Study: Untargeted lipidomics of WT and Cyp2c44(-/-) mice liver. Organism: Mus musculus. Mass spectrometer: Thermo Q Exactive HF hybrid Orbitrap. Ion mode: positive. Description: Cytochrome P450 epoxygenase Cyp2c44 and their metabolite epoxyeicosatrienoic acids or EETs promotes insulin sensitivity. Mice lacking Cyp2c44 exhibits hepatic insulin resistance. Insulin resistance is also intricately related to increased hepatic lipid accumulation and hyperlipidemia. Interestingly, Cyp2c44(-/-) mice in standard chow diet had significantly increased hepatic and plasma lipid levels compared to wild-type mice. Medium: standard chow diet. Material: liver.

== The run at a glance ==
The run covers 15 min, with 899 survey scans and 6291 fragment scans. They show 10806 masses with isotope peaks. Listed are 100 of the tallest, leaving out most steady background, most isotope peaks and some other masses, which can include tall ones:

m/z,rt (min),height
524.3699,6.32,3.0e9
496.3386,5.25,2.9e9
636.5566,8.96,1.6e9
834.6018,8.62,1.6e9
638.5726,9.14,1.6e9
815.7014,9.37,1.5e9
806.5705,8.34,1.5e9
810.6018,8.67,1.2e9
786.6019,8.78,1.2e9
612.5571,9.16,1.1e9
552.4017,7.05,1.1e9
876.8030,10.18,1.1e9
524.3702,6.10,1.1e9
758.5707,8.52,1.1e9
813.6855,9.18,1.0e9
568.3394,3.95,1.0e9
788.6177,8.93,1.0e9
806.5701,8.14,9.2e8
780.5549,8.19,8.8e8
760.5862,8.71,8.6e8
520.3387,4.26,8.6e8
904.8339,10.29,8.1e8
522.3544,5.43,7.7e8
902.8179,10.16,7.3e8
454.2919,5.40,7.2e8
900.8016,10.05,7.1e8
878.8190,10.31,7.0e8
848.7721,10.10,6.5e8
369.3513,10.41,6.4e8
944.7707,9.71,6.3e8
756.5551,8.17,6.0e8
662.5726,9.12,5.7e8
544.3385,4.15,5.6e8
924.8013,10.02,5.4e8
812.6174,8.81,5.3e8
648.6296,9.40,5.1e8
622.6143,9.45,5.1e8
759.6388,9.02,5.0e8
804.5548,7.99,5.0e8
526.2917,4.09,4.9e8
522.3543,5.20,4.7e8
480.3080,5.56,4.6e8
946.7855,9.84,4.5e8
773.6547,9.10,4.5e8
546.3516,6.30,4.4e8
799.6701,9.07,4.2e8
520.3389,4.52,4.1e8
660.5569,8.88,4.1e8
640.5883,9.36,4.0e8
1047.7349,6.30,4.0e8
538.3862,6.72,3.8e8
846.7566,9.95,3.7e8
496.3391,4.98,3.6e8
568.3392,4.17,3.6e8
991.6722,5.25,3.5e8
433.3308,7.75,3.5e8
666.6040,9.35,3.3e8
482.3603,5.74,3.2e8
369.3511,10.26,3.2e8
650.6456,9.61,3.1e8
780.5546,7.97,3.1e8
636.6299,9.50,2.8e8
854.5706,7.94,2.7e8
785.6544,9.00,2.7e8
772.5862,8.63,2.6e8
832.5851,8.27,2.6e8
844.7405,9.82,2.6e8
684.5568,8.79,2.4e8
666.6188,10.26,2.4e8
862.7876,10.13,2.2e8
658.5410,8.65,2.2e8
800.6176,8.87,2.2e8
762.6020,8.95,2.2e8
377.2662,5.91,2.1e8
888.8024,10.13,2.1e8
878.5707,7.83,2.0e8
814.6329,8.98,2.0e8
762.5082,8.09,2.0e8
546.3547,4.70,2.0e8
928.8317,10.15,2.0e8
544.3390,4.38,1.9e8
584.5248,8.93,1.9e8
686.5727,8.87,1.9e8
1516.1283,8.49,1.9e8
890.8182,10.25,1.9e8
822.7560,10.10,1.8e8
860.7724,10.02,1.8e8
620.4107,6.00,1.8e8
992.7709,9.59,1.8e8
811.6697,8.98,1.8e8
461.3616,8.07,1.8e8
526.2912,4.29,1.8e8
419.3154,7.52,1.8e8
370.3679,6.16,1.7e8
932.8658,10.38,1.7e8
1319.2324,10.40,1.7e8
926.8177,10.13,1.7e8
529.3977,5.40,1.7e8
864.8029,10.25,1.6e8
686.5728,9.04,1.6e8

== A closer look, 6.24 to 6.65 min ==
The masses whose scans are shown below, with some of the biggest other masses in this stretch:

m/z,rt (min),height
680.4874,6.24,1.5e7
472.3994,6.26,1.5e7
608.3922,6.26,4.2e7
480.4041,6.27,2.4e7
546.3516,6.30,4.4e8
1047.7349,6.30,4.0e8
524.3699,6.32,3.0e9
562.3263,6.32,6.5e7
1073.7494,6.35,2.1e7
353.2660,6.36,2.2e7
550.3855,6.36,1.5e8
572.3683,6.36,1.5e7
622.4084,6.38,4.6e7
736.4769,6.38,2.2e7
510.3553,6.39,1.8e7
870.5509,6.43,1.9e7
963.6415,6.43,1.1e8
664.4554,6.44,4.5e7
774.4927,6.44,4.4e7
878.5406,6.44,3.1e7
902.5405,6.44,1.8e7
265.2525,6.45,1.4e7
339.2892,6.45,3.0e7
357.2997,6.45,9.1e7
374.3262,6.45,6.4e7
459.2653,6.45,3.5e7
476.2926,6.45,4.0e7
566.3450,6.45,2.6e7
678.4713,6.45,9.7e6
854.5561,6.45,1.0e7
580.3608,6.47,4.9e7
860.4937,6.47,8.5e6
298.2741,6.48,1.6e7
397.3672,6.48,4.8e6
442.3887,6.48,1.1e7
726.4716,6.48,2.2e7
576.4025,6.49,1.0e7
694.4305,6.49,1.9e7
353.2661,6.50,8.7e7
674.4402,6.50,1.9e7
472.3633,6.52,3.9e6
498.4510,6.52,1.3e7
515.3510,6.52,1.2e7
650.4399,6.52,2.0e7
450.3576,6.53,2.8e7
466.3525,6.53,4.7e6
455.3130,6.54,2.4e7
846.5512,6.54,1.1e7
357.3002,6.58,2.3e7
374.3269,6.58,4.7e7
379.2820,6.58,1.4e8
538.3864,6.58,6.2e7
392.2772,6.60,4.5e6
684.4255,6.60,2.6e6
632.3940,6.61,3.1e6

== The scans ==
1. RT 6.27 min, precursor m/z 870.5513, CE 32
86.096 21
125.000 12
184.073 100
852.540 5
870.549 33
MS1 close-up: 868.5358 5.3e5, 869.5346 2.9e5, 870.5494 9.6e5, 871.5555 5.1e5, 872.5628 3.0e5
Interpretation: Ion formula probably C46H81NO12P+. Estimated probability 0.76. Class: Glycerophospholipids.
Ranked candidates:
CCCCCC(O)C=CC1C(=O)CC(O)C1CCCCCCC(=O)OC(COC(=O)CCCCCCCCc1oc(CCC)c(C)c1C)COP(=O)(O)OCC[N+](C)(C)C as [M+H]+ 0.15
CCCCCC(O)C=CC1C(=O)CC(O)C1CCCCCCC(=O)OCC(COP(=O)(O)OCC[N+](C)(C)C)OC(=O)CCCCCCCCc1oc(CCC)c(C)c1C as [M+H]+ 0.08
CCC=CCC(C=CC1C2CC(OO2)C1CC=CCCCC(=O)OC(COC(=O)CCCCCCCC=CCCCCCCCC)COP(=O)([O-])OCC[N+](C)(C)C)OO as [M+H]+ 0.03
other 0.74
Peak assignments:
86.096 C5H12N+
125.000 C2H6O4P+
184.073 C5H15NO4P+
852.540 C46H79NO11P+ (H2O lost)
870.549 C46H81NO12P+ (precursor)

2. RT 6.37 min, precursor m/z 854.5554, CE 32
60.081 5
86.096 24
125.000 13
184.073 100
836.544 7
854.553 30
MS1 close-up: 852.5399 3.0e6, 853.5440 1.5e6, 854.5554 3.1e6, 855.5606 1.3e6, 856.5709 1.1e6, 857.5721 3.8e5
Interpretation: Tentatively the lipid PC 38:6;O3 (C46H80NO11P, [M+H]+). Estimated probability 0.64.
Peak assignments:
60.081 C3H10N+
86.096 C5H12N+
125.000 C2H6O4P+
184.073 C5H15NO4P+
836.544 C46H79NO10P+ (H2O lost)
854.553 C46H81NO11P+ (precursor)

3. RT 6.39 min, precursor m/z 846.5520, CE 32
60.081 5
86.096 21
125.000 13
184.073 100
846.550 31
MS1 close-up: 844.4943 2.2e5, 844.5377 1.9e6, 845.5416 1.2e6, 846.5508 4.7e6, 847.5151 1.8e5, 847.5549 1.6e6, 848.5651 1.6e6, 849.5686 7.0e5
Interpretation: Tentatively the lipid PC 36:4;O4 (C44H80NO12P, [M+H]+). Estimated probability 0.51.
Peak assignments:
60.081 C3H10N+
86.096 C5H12N+
125.000 C2H6O4P+
184.073 C5H15NO4P+
846.550 C44H81NO12P+ (precursor)

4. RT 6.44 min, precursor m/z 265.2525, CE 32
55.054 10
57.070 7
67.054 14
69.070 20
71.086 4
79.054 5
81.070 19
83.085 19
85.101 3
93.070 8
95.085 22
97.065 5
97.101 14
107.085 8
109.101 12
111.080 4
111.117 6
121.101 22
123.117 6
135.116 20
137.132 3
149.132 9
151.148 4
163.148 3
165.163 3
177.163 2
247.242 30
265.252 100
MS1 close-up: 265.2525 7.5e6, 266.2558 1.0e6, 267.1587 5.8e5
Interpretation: The ion is C18H33O+. Possibly formed in the source. Estimated probability 1.00.
Peak assignments:
55.054 C4H7+
57.070 C4H9+
67.054 C5H7+
69.070 C5H9+
71.086 C5H11+
79.054 C6H7+
81.070 C6H9+
83.085 C6H11+
85.101 C6H13+
93.070 C7H9+
95.085 C7H11+
97.065 C6H9O+
97.101 C7H13+
107.085 C8H11+
109.101 C8H13+
111.080 C7H11O+
111.117 C8H15+
135.116 C10H15+
137.132 C10H17+
149.132 C11H17+
151.148 C11H19+
163.148 C12H19+
165.163 C12H21+
177.163 C13H21+ (C5H12O lost)
247.242 C18H31+ (H2O lost)
265.252 C18H33O+ (precursor)

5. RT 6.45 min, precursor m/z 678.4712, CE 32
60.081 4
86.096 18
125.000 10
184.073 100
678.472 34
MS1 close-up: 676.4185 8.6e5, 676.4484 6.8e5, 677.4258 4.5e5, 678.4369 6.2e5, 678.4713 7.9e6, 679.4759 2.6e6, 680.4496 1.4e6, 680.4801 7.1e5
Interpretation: The ion is C35H69NO9P+. Estimated probability 0.98. Class: Glycerophospholipids.
Peak assignments:
60.081 C3H10N+
86.096 C5H12N+
125.000 C2H6O4P+
184.073 C5H15NO4P+
678.472 C35H69NO9P+ (precursor)

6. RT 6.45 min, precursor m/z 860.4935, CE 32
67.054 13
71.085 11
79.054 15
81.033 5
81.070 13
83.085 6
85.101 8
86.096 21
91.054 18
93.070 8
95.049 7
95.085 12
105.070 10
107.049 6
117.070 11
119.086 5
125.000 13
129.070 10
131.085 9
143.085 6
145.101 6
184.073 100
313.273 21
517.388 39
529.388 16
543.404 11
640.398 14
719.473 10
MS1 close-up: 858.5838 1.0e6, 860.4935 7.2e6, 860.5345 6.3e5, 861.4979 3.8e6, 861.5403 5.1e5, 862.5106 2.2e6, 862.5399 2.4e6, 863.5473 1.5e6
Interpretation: Small ions: 145.101 C11H13+, 143.085 C11H11+, 131.085 C10H11+, 129.070 C10H9+, 117.070 C9H9+, 105.070 C8H9+, 95.085 C7H11+, 93.070 C7H9+, 91.054 C7H7+, 86.096 C5H12N+, 85.101 C6H13+, 83.085 C6H11+, 81.070 C6H9+, 79.054 C6H7+, 71.085 C5H11+, 67.054 C5H7+. Often a marker: 91.054 (benzyl or tropylium); isomers are possible. No confident formula. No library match.

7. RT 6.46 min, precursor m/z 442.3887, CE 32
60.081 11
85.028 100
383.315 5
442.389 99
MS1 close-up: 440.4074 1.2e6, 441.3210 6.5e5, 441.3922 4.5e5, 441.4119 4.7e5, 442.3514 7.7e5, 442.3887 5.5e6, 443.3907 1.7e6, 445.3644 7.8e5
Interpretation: acylcarnitine; CAR 19:0; C26H51NO4; [M+H]+.
Peak assignments:
60.081 C3H10N+
85.028 C4H5O2+
383.315 C23H43O4+ (C3H9N lost)
442.389 C26H52NO4+ (precursor)

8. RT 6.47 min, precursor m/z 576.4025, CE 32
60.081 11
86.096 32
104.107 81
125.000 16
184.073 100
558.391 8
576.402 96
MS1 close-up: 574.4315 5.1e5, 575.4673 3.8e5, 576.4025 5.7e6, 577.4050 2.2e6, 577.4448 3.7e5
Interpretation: [M+H]+ of LPC 22:2, C30H58NO7P (rule-based lipid annotation).
Peak assignments:
60.081 C3H10N+
86.096 C5H12N+
104.107 C5H14NO+
125.000 C2H6O4P+
184.073 C5H15NO4P+
558.391 C30H57NO6P+ (H2O lost)
576.402 C30H59NO7P+ (precursor)

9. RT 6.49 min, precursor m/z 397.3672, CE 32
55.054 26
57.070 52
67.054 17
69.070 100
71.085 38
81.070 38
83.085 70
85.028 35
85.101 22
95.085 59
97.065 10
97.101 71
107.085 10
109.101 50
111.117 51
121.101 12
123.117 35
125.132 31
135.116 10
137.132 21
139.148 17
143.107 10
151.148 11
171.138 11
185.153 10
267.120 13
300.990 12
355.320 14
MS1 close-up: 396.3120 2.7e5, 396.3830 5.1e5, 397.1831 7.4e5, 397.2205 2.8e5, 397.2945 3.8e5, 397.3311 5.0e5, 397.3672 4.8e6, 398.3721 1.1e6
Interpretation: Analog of FA 22:1; mass difference +58.0419, +C3H6O. Likely C25H48O3, observed as [M+H]+. The link is tentative.
Peak assignments:
55.054 C4H7+
57.070 C4H9+
67.054 C5H7+
69.070 C5H9+
71.085 C5H11+
81.070 C6H9+
83.085 C6H11+
85.101 C6H13+
95.085 C7H11+
97.065 C6H9O+
97.101 C7H13+
107.085 C8H11+
109.101 C8H13+
111.117 C8H15+
125.132 C9H17+
135.116 C10H15+
137.132 C10H17+
143.107 C8H15O2+
151.148 C11H19+
171.138 C10H19O2+
185.153 C11H21O2+

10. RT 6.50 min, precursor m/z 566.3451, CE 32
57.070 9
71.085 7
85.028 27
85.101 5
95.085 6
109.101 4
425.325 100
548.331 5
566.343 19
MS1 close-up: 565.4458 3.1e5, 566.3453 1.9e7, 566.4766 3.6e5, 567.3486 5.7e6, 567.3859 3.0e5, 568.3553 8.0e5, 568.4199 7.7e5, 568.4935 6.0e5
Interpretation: The ion is C27H53NO9P+. Estimated probability 0.96. Class: Glycerophospholipids.
Peak assignments:
57.070 C4H9+
71.085 C5H11+
85.028 C4H5O2+
85.101 C6H13+
95.085 C7H11+
109.101 C8H13+
425.325 C25H45O5+
548.331 C27H51NO8P+ (H2O lost)
566.343 C27H53NO9P+ (precursor)

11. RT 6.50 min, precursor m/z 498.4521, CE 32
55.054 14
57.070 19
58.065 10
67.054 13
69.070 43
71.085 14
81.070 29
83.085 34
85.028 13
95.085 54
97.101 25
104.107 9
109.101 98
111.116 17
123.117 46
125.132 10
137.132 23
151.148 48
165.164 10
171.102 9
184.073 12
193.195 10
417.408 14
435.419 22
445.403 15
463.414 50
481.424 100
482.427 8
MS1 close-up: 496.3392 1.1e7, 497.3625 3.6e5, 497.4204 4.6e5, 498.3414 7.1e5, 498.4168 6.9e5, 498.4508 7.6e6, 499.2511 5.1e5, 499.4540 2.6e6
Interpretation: The ion is C30H60NO4+. Estimated probability 0.98.
Peak assignments:
55.054 C4H7+
57.070 C4H9+
67.054 C5H7+
69.070 C5H9+
71.085 C5H11+
81.070 C6H9+
83.085 C6H11+
85.028 C4H5O2+
95.085 C7H11+
97.101 C7H13+
109.101 C8H13+
111.116 C8H15+
125.132 C9H17+
137.132 C10H17+
151.148 C11H19+
165.164 C12H21+
171.102 C9H15O3+
193.195 C14H25+
417.408 C29H53O+
435.419 C29H55O2+ (CH5NO2 lost)
445.403 C30H53O2+ (2 H2O + NH3 lost)
463.414 C30H55O3+ (H2O + NH3 lost)
481.424 C30H57O4+ (NH3 lost)

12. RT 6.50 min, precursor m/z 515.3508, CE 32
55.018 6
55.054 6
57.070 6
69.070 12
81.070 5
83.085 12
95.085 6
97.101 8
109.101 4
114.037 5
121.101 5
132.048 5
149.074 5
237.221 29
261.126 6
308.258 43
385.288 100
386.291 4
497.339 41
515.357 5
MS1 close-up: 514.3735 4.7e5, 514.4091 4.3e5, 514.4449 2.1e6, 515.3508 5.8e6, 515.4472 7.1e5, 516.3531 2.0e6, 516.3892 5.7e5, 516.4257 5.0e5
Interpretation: Ion formula probably C27H51N2O5S+. Estimated probability 0.56.
Peak assignments:
55.018 C3H3O+
55.054 C4H7+
57.070 C4H9+
69.070 C5H9+
81.070 C6H9+
83.085 C6H11+
95.085 C7H11+
97.101 C7H13+
109.101 C8H13+
114.037 C5H8NS+
132.048 C5H10NOS+
149.074 C5H13N2OS+
237.221 C16H29O+
308.258 C19H34NO2+
385.288 C21H41N2O2S+
497.339 C27H49N2O4S+ (H2O lost)

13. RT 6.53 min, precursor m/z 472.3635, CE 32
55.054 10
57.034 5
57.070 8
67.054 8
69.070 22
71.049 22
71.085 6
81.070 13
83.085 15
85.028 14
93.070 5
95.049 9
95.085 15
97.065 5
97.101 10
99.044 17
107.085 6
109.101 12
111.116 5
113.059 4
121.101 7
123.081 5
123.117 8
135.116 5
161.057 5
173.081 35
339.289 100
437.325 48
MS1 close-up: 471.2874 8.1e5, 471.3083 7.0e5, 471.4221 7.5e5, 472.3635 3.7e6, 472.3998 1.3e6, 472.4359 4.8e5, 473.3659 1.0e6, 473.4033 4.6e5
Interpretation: Ion formula probably C26H50NO6+. Estimated probability 0.77.
Peak assignments:
55.054 C4H7+
57.034 C3H5O+
57.070 C4H9+
67.054 C5H7+
69.070 C5H9+
71.049 C4H7O+
71.085 C5H11+
81.070 C6H9+
83.085 C6H11+
85.028 C4H5O2+
93.070 C7H9+
95.049 C6H7O+
95.085 C7H11+
97.065 C6H9O+
97.101 C7H13+
99.044 C5H7O2+
107.085 C8H11+
109.101 C8H13+
111.116 C8H15+
113.059 C6H9O2+
135.116 C10H15+
173.081 C8H13O4+
339.289 C21H39O3+
437.325 C26H45O5+ (H2O + NH3 lost)

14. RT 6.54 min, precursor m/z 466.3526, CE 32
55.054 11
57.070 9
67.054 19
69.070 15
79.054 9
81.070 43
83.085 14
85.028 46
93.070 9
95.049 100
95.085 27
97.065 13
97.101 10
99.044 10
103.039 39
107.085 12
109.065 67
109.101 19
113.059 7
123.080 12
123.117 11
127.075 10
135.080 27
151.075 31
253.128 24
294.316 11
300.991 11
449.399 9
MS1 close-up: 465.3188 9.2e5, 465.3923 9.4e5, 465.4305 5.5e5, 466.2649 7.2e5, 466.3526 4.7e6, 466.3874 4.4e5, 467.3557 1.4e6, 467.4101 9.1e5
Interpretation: [M+H]+ of CAR 20:3;O, C27H47NO5 (rule-based lipid annotation).
Peak assignments:
55.054 C4H7+
57.070 C4H9+
67.054 C5H7+
69.070 C5H9+
79.054 C6H7+
81.070 C6H9+
83.085 C6H11+
85.028 C4H5O2+
93.070 C7H9+
95.049 C6H7O+
95.085 C7H11+
97.065 C6H9O+
97.101 C7H13+
99.044 C5H7O2+
103.039 C4H7O3+
107.085 C8H11+
109.065 C7H9O+
109.101 C8H13+
113.059 C6H9O2+
127.075 C7H11O2+
135.080 C9H11O+
151.075 C9H11O2+
294.316 C20H40N+

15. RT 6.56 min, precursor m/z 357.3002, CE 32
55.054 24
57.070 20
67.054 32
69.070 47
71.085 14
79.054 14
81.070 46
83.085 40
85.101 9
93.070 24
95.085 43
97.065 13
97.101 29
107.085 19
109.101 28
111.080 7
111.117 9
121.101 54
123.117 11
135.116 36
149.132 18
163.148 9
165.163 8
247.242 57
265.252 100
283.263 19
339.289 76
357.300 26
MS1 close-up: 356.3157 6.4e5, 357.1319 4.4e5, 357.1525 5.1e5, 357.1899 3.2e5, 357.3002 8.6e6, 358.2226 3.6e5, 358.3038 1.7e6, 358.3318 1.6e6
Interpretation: Lipid MG 18:1 (C21H40O4, [M+H]+), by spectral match. Double-bond position and branching are not determined. Belongs to monoacylglycerol.
Peak assignments:
55.054 C4H7+
57.070 C4H9+
67.054 C5H7+
69.070 C5H9+
71.085 C5H11+
79.054 C6H7+
81.070 C6H9+
83.085 C6H11+
85.101 C6H13+
93.070 C7H9+
95.085 C7H11+
97.065 C6H9O+
97.101 C7H13+
107.085 C8H11+
109.101 C8H13+
111.080 C7H11O+
111.117 C8H15+
135.116 C10H15+
149.132 C11H17+
163.148 C12H19+
165.163 C12H21+
247.242 C18H31+
265.252 C18H33O+ (C3H8O3 lost)
283.263 C18H35O2+ (C3H6O2 lost)
339.289 C21H39O3+ (H2O lost)
357.300 C21H41O4+ (precursor)

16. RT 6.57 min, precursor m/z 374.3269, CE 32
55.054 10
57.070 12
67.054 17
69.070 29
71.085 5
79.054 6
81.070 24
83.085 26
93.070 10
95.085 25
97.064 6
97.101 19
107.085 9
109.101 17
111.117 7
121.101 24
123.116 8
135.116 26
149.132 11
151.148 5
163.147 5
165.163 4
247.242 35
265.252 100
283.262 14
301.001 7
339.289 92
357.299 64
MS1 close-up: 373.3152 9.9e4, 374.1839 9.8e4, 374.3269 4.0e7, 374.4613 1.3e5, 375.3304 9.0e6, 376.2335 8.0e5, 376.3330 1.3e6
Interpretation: Comes out with scan 15, and together they fit one molecule, C21H40O4, as [M+H]+ there and [M+NH4]+ here. Likely the lipid MG 18:1 (C21H40O4, [M+NH4]+). Estimated probability 0.89.
Peak assignments:
55.054 C4H7+
57.070 C4H9+
67.054 C5H7+
69.070 C5H9+
71.085 C5H11+
79.054 C6H7+
81.070 C6H9+
83.085 C6H11+
93.070 C7H9+
95.085 C7H11+
97.064 C6H9O+
97.101 C7H13+
107.085 C8H11+
109.101 C8H13+
111.117 C8H15+
135.116 C10H15+
149.132 C11H17+
151.148 C11H19+
163.147 C12H19+
165.163 C12H21+
247.242 C18H31+
265.252 C18H33O+
283.262 C18H35O2+ (C3H9NO2 lost)
339.289 C21H39O3+ (H2O + NH3 lost)
357.299 C21H41O4+ (NH3 lost)

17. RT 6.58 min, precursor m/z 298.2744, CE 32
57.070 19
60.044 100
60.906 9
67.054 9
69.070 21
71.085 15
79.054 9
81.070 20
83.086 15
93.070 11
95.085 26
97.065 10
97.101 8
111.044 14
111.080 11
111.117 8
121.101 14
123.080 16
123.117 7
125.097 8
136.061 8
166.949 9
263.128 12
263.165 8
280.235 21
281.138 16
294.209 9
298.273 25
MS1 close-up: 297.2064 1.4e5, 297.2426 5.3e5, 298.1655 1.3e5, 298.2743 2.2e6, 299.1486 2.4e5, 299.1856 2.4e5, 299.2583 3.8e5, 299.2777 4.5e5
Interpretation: Ion C18H36NO2+, likely [M+H]+ of C18H35NO2; structure open. Estimated probability 0.82.
Ranked candidates for C18H35NO2 [M+H]+:
N-(2-oxoethyl)hexadecanamide, CCCCCCCCCCCCCCCC(=O)NCC=O 0.45
N-acetylhexadecanamide, CCCCCCCCCCCCCCCC(=O)NC(C)=O 0.07
other 0.48
Peak assignments:
57.070 C4H9+
60.044 C2H6NO+
67.054 C5H7+
69.070 C5H9+
71.085 C5H11+
79.054 C6H7+
81.070 C6H9+
83.086 C6H11+
93.070 C7H9+
95.085 C7H11+
97.065 C6H9O+
97.101 C7H13+
111.044 C6H7O2+
111.080 C7H11O+
111.117 C8H15+
125.097 C8H13O+
298.273 C18H36NO2+ (precursor)

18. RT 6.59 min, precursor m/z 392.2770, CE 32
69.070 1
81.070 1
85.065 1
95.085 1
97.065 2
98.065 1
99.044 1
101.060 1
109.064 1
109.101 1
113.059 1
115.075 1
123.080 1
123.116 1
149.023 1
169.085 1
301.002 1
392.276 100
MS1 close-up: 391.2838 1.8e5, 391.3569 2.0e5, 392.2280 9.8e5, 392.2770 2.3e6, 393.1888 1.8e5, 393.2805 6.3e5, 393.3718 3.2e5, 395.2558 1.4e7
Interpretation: Ion C21H39NNaO4+, likely [M+Na]+ of C21H39NO4; structure open. This ion alone may not settle the call. Estimated probability 0.80.
Peak assignments:
69.070 C5H9+
81.070 C6H9+
85.065 C5H9O+
95.085 C7H11+
97.065 C6H9O+
99.044 C5H7O2+
101.060 C5H9O2+
109.064 C7H9O+
109.101 C8H13+
113.059 C6H9O2+
115.075 C6H11O2+
169.085 C9H13O3+
392.276 C21H39NNaO4+ (precursor)

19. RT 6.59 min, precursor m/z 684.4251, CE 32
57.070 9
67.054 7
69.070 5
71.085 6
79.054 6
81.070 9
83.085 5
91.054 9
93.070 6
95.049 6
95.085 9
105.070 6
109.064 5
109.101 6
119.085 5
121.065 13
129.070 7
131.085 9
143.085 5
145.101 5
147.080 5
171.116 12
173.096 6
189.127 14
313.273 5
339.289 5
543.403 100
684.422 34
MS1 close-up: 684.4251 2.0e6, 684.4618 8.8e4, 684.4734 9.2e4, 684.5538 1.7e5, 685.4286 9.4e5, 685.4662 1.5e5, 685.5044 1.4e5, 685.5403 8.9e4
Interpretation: Neutral losses: C2H8NO4P to 543.403. Small ions: 171.116 C13H15+, 145.101 C11H13+, 143.085 C11H11+, 131.085 C10H11+, 129.070 C10H9+, 109.101 C8H13+, 105.070 C8H9+, 95.085 C7H11+, 93.070 C7H9+, 91.054 C7H7+, 81.070 C6H9+, 79.054 C6H7+, 71.085 C5H11+, 69.070 C5H9+, 67.054 C5H7+, 57.070 C4H9+. No confident formula. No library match.

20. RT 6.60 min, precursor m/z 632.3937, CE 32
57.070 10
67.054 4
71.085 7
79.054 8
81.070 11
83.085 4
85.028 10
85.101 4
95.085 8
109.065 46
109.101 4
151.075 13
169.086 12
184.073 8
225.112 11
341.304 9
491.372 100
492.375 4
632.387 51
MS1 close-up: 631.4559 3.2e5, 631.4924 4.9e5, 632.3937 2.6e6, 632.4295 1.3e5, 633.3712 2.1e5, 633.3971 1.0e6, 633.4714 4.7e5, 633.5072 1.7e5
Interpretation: Ion formula probably C32H59NO9P+. Estimated probability 0.69.
Peak assignments:
57.070 C4H9+
67.054 C5H7+
71.085 C5H11+
79.054 C6H7+
81.070 C6H9+
83.085 C6H11+
85.028 C4H5O2+
85.101 C6H13+
95.085 C7H11+
109.065 C7H9O+
109.101 C8H13+
151.075 C9H11O2+
169.086 C9H13O3+
184.073 C5H15NO4P+
225.112 C12H17O4+
341.304 C21H41O3+
491.372 C30H51O5+
632.387 C32H59NO9P+ (precursor)

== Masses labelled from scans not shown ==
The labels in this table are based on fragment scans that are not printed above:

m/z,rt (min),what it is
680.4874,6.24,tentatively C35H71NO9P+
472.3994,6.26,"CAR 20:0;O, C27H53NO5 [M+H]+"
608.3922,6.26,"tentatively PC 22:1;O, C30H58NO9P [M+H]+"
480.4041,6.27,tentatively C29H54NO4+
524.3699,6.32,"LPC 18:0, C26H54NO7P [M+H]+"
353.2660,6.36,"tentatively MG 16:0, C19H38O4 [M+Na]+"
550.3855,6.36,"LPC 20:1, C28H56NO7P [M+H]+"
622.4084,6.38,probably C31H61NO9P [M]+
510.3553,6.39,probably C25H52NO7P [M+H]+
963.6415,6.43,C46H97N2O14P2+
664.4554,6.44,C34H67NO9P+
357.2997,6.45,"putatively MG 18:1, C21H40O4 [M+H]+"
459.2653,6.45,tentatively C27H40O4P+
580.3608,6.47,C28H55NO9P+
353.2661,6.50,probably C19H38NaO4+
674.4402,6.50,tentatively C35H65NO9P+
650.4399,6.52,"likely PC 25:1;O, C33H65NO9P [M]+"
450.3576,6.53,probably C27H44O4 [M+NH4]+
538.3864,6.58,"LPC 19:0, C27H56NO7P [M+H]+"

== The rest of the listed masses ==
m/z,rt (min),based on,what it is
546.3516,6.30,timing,probably [M+Na]+ of the molecule that gives 524.3699 (LPC 18:0)
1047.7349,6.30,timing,probably [2M+H]+ of the molecule that gives 524.3699 (LPC 18:0)
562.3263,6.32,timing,probably [M+K]+ of the molecule that gives 524.3699 (LPC 18:0)
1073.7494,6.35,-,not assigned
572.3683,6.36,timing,probably [M+Na]+ of the molecule that gives 550.3855 (LPC 20:1)
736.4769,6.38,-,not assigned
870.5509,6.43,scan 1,tentatively C46H81NO12P+
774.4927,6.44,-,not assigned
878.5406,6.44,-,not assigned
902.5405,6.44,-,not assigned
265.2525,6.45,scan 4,C18H33O+
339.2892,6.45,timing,probably [M+H-H2O]+ of the molecule that gives 357.2997 (putatively MG 18:1)
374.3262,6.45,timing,probably [M+NH4]+ of the molecule that gives 357.2997 (putatively MG 18:1)
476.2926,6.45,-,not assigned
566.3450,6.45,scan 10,C27H53NO9P+
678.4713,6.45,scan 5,C35H69NO9P+
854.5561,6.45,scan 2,"tentatively PC 38:6;O3, C46H80NO11P [M+H]+"
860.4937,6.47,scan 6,not assigned
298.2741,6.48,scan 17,probably C18H35NO2 [M+H]+
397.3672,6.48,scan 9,probably C25H48O3 [M+H]+
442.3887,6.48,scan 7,"CAR 19:0, C26H51NO4 [M+H]+"
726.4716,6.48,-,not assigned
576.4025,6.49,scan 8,"LPC 22:2, C30H58NO7P [M+H]+"
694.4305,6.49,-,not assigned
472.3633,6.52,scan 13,tentatively C26H50NO6+
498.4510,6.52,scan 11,C30H60NO4+
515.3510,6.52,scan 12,tentatively C27H51N2O5S+
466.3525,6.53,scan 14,"CAR 20:3;O, C27H47NO5 [M+H]+"
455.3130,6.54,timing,probably [M+Na]+ of the molecule that gives 450.3576 (C27H44O4)
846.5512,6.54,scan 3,"tentatively PC 36:4;O4, C44H80NO12P [M+H]+"
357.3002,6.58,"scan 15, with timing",probably [M+H]+ of the molecule that gives 374.3269 (likely MG 18:1)
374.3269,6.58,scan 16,"likely MG 18:1, C21H40O4 [M+NH4]+"
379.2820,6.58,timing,probably [M+Na]+ of the molecule that gives 374.3269 (likely MG 18:1)
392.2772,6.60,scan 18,probably C21H39NO4 [M+Na]+
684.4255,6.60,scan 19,not assigned
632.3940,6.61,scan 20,tentatively C32H59NO9P+

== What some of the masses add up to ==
- At 6.32 min, 4 masses probably come from one molecule, LPC 18:0 (C26H54NO7P): 524.3699 [M+H]+, 546.3516 [M+Na]+, 562.3263 [M+K]+ and 1047.7349 [2M+H]+.
- At 6.36 min, 2 masses probably come from one molecule, LPC 20:1 (C28H56NO7P): 550.3855 [M+H]+ and 572.3683 [M+Na]+.
- At 6.45 min, 3 masses probably come from one molecule, putatively MG 18:1 (C21H40O4): 357.2997 [M+H]+, 374.3262 [M+NH4]+ and 339.2892 [M+H-H2O]+.
- At 6.53 min, 2 masses probably come from one molecule, C27H44O4: 450.3576 [M+NH4]+ and 455.3130 [M+Na]+.
- At 6.58 min, 3 masses probably come from one molecule, likely MG 18:1 (C21H40O4): 374.3269 [M+NH4]+, 357.3002 [M+H]+ and 379.2820 [M+Na]+.